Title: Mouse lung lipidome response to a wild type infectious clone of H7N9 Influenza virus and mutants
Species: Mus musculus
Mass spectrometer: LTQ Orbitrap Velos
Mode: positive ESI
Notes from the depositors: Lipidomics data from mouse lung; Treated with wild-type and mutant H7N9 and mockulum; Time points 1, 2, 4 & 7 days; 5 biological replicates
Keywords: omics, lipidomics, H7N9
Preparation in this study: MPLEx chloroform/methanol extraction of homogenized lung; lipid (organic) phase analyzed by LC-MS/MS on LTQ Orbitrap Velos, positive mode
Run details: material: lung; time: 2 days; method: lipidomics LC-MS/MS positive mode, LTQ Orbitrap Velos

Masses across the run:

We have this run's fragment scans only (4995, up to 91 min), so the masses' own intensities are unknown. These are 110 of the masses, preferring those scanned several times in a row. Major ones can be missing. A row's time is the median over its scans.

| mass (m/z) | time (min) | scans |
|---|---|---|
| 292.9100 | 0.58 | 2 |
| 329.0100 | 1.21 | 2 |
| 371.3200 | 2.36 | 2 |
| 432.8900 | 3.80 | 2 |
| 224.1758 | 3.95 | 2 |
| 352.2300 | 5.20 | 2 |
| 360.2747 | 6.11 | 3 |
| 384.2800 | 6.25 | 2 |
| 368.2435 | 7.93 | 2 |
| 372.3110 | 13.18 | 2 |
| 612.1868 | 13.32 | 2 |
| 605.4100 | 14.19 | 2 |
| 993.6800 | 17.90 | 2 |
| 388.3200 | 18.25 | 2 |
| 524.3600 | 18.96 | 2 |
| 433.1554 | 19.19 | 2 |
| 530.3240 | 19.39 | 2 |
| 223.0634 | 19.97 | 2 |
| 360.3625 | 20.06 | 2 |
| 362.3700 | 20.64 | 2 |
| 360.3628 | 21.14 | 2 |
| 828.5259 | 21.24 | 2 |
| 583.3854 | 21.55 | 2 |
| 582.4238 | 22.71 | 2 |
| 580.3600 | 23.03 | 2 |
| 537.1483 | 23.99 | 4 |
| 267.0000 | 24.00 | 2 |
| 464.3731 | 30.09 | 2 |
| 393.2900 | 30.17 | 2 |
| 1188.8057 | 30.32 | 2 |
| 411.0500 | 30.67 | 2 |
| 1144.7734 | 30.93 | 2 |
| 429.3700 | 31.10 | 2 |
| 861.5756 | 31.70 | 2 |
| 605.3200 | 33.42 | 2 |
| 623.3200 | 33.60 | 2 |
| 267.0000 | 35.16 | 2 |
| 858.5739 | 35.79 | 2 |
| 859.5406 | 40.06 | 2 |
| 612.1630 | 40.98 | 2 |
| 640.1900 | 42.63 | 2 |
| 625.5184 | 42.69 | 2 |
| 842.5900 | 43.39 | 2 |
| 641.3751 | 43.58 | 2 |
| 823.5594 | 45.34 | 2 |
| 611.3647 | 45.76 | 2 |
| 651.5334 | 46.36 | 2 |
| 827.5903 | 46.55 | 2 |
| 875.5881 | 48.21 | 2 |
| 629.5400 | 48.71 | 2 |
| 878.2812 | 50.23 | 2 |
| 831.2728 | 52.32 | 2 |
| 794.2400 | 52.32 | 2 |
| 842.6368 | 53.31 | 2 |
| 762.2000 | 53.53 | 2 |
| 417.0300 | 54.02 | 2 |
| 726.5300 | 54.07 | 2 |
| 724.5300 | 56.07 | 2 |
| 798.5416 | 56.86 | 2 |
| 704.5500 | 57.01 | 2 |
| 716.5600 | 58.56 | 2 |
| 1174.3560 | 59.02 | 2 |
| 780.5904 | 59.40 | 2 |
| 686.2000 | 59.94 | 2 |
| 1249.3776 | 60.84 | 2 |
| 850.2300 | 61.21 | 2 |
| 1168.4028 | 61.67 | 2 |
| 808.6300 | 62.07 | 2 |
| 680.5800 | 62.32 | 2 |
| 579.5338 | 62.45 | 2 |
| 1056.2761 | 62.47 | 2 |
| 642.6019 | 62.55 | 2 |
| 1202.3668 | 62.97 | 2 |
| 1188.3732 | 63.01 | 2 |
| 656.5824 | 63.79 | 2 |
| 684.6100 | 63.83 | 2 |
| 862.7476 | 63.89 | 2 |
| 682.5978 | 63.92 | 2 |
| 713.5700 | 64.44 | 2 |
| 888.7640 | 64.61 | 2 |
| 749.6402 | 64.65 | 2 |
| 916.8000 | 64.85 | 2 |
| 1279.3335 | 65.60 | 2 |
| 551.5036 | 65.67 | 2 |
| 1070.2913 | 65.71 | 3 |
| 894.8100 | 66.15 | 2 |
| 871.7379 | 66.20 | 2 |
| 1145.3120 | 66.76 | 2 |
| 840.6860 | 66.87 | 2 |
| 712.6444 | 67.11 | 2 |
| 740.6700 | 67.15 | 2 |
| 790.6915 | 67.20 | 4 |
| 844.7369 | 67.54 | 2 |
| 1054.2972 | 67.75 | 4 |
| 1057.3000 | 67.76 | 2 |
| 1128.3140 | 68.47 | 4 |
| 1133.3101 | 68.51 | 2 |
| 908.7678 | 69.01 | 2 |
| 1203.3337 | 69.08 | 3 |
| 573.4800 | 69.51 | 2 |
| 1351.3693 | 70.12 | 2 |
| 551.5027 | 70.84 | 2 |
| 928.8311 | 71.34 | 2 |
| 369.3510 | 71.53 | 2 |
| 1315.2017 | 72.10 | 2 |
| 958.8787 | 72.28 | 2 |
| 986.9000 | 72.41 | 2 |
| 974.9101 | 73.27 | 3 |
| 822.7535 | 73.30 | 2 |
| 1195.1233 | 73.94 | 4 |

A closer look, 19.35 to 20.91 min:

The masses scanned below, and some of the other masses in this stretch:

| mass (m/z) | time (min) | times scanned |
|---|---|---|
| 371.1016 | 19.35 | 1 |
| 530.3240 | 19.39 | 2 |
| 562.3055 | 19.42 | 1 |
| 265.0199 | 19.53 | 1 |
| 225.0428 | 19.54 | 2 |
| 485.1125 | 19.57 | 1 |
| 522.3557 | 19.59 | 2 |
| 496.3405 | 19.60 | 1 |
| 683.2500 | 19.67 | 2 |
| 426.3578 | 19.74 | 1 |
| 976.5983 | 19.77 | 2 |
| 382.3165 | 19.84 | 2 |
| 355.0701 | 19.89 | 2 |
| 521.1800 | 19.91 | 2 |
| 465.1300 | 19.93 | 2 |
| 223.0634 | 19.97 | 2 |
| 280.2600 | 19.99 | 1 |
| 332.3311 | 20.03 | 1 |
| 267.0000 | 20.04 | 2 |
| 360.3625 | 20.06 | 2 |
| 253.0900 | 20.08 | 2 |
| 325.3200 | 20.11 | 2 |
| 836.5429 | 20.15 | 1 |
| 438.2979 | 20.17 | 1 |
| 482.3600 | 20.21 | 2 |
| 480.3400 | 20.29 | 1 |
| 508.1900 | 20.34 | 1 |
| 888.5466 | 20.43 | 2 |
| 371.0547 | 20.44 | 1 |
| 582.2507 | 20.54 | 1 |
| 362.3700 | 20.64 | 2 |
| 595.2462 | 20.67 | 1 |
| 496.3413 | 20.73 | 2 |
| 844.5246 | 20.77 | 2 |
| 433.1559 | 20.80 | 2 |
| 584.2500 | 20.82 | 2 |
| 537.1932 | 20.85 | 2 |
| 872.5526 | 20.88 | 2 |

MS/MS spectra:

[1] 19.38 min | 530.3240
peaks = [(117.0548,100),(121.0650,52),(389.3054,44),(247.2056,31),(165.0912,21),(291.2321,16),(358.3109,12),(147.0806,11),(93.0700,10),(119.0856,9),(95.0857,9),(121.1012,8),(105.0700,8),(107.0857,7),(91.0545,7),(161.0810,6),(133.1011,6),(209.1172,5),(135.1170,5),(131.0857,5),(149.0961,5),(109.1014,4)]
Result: Fragments are those of a lysophosphatidylethanolamine. Mass fits LPE 22:4, C27H48NO7P, as [M+H]+.
Peaks:
- 389.3054 C25H41O3+ (loss of C2H8NO4P)
- 358.3109 C24H40NO+ (loss of C3H9O6P)
- 291.2321 C19H31O2+
- 247.2056 C17H27O+
- 209.1172 C12H17O3+
- 165.0912 C10H13O2+
- 161.0810 C7H13O4+
- 149.0961 C10H13O+
- 147.0806 C10H11O+
- 135.1170 C10H15+
- 133.1011 C10H13+
- 131.0857 C10H11+
- 121.1012 C9H13+
- 121.0650 C8H9O+
- 119.0856 C9H11+
- 117.0548 C5H9O3+
- 109.1014 C8H13+
- 107.0857 C8H11+
- 105.0700 C8H9+
- 95.0857 C7H11+
- 93.0700 C7H9+
- 91.0545 C7H7+

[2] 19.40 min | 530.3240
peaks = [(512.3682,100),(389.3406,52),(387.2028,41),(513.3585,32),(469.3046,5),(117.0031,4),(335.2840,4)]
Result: Ion formula C27H49NO7P+; adduct and structure open. A better scan would help confirm this. Much of the strong signal is not assigned to this ion.

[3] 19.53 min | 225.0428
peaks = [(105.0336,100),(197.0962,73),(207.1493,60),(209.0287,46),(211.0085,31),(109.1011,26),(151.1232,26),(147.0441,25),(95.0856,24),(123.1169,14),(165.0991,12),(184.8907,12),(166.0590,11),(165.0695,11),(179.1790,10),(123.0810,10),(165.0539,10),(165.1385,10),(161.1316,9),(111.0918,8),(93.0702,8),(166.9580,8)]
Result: By mass alone: 93.0702 C7H9+. No confident formula. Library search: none.

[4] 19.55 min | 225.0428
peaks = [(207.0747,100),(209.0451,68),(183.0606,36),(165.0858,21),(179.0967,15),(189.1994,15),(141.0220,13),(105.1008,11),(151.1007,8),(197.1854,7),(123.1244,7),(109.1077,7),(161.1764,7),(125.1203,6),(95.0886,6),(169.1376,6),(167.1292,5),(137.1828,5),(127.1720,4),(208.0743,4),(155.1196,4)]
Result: No confident formula. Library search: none.

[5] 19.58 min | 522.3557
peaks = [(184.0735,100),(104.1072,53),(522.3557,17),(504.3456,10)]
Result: Fragments are those of a lysophosphatidylcholine. Mass fits LPC 18:1, C26H52NO7P, as [M+H]+.
Peaks:
- 522.3557 C26H53NO7P+ (precursor)
- 504.3456 C26H51NO6P+ (loss of H2O)
- 184.0735 C5H15NO4P+
- 104.1072 C5H14NO+

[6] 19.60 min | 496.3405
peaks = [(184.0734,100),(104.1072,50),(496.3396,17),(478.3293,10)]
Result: Level 3: LPC 16:0 | C24H50NO7P | [M+H]+. Branching and the place of the chain on the backbone are not determined.
Peaks:
- 496.3396 C24H51NO7P+ (precursor)
- 478.3293 C24H49NO6P+ (loss of H2O)
- 184.0734 C5H15NO4P+
- 104.1072 C5H14NO+

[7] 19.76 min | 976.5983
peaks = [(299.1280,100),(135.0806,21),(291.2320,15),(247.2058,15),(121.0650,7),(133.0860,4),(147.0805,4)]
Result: By mass alone: 135.0806 C9H11O+, 121.0650 C8H9O+. No confident formula. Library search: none.

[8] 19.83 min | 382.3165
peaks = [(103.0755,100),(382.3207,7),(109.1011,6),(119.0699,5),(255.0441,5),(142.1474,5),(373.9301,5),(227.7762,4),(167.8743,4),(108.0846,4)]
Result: By mass alone: 119.0699 C5H11O3+, 109.1011 C8H13+, 103.0755 C5H11O2+. No confident formula. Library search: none.

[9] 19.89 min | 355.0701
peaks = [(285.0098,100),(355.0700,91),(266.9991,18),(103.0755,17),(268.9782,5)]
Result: Reads as siloxane background ion. Estimated probability 0.95.

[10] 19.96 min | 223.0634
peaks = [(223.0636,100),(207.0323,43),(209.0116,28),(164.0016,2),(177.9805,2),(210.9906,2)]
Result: Reads as siloxane background ion. Estimated probability 0.95.

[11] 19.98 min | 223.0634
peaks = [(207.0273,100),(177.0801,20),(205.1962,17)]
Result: Reads as siloxane background ion. A better scan would help confirm this. Estimated probability 0.93.

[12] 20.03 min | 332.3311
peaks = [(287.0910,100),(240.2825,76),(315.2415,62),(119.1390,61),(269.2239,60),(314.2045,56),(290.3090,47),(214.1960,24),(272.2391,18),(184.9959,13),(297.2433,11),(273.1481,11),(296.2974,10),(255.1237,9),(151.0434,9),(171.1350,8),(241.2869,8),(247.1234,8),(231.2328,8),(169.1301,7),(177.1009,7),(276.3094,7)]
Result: Ion formula probably C23H42N+.

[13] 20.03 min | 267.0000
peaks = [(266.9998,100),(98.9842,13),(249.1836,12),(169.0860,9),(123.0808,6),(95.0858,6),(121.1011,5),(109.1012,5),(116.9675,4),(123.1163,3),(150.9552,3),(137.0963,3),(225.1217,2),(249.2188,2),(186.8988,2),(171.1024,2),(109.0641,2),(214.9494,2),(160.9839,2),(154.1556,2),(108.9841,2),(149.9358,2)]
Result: No confident formula. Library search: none.

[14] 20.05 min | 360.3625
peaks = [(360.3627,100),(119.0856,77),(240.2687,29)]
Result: Ion formula C25H46N+; adduct and structure open. Estimated probability 1.00.
Peaks:
- 360.3627 C25H46N+ (precursor)
- 240.2687 C16H34N+ (loss of C9H12)
- 119.0856 C9H11+

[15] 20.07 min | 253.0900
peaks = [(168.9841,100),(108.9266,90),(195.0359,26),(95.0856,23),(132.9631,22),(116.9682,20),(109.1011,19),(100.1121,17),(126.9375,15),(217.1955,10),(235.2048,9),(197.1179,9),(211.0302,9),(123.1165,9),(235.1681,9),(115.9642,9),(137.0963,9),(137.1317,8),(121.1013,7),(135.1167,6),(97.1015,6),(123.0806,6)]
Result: By mass alone: 137.0963 C9H13O+, 135.1167 C10H15+, 123.1165 C9H15+, 123.0806 C8H11O+, 121.1013 C9H13+, 109.1011 C8H13+, 97.1015 C7H13+, 95.0856 C7H11+. No confident formula. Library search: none.

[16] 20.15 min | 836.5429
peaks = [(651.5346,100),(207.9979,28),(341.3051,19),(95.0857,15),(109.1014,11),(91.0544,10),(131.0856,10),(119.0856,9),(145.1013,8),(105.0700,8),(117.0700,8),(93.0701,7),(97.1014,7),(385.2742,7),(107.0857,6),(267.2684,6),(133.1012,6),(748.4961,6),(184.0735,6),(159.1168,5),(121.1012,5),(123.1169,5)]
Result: Lipid: PS 40:6 (C46H78NO10P, [M+H]+).
Peaks:
- 385.2742 C25H37O3+
- 341.3051 C21H41O3+
- 267.2684 C18H35O+
- 159.1168 C12H15+
- 145.1013 C11H13+
- 133.1012 C10H13+
- 131.0856 C10H11+
- 123.1169 C9H15+
- 121.1012 C9H13+
- 119.0856 C9H11+
- 117.0700 C9H9+
- 109.1014 C8H13+
- 107.0857 C8H11+
- 105.0700 C8H9+
- 97.1014 C7H13+
- 95.0857 C7H11+
- 93.0701 C7H9+
- 91.0544 C7H7+

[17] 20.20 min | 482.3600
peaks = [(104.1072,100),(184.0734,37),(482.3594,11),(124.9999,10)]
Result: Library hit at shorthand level: LPC O-16:0 | C24H52NO6P | [M+H]+. Could also be PC O-16:0.
Peaks:
- 482.3594 C24H53NO6P+ (precursor)
- 184.0734 C5H15NO4P+
- 124.9999 C2H6O4P+
- 104.1072 C5H14NO+

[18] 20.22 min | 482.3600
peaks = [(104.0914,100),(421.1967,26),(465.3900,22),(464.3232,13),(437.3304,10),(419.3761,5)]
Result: Ion formula C24H53NO6P+; adduct and structure open. A better scan would help confirm this.

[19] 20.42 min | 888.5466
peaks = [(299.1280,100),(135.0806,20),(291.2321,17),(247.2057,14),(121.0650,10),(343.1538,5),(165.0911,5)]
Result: By mass alone: 135.0806 C9H11O+, 121.0650 C8H9O+. No confident formula. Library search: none.

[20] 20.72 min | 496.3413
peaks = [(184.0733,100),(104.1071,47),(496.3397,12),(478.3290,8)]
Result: Lipid: LPC 16:0 (C24H50NO7P, [M+H]+). Branching and the place of the chain on the backbone are not determined.
Peaks:
- 496.3397 C24H51NO7P+ (precursor)
- 478.3290 C24H49NO6P+ (loss of H2O)
- 184.0733 C5H15NO4P+
- 104.1071 C5H14NO+

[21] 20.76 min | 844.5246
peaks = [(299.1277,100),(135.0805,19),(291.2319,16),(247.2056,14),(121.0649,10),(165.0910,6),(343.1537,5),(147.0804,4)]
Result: By mass alone: 135.0805 C9H11O+, 121.0649 C8H9O+. No confident formula. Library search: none.

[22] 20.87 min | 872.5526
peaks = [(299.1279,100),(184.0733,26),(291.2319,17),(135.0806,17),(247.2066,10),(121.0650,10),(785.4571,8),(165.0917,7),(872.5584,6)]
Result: By mass alone: 165.0917 C10H13O2+, 135.0806 C9H11O+, 121.0650 C8H9O+. No confident formula. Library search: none.

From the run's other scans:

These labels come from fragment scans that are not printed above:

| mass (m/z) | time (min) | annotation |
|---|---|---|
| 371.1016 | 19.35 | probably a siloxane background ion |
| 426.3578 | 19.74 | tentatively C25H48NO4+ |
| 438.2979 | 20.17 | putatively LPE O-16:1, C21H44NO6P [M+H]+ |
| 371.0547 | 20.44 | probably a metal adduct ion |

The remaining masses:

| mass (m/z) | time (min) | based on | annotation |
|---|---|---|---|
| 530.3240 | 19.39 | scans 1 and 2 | LPE 22:4, C27H48NO7P [M+H]+ |
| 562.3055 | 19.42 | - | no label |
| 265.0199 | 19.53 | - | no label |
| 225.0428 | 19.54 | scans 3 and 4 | no label |
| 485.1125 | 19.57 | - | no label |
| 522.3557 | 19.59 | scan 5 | LPC 18:1, C26H52NO7P [M+H]+ |
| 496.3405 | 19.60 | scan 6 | LPC 16:0, C24H50NO7P [M+H]+ |
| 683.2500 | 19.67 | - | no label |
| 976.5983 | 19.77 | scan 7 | no label |
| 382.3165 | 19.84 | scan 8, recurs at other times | no label (perhaps background, or a peak's tail) |
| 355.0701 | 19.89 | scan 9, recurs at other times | probably a siloxane background ion (perhaps background, or a peak's tail) |
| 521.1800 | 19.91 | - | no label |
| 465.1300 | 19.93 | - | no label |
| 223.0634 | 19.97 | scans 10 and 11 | probably a siloxane background ion |
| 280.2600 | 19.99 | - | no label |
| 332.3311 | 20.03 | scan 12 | tentatively C23H42N+ |
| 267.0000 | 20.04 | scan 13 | no label |
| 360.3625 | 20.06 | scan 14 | C25H46N+ |
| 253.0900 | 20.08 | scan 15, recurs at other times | no label (perhaps background, or a peak's tail) |
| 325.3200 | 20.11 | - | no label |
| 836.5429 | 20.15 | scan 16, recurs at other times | PS 40:6, C46H78NO10P [M+H]+ (perhaps background, or a peak's tail) |
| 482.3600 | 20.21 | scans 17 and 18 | putatively LPC O-16:0 or an isomer, C24H52NO6P [M+H]+ |
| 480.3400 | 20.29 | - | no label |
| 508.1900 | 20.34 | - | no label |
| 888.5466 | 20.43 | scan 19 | no label |
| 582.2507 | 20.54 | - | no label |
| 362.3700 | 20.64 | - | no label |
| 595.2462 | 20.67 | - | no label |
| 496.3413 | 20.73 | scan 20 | LPC 16:0, C24H50NO7P [M+H]+ |
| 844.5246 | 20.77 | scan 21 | no label |
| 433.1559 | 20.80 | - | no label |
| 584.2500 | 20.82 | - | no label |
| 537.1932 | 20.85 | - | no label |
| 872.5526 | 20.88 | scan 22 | no label |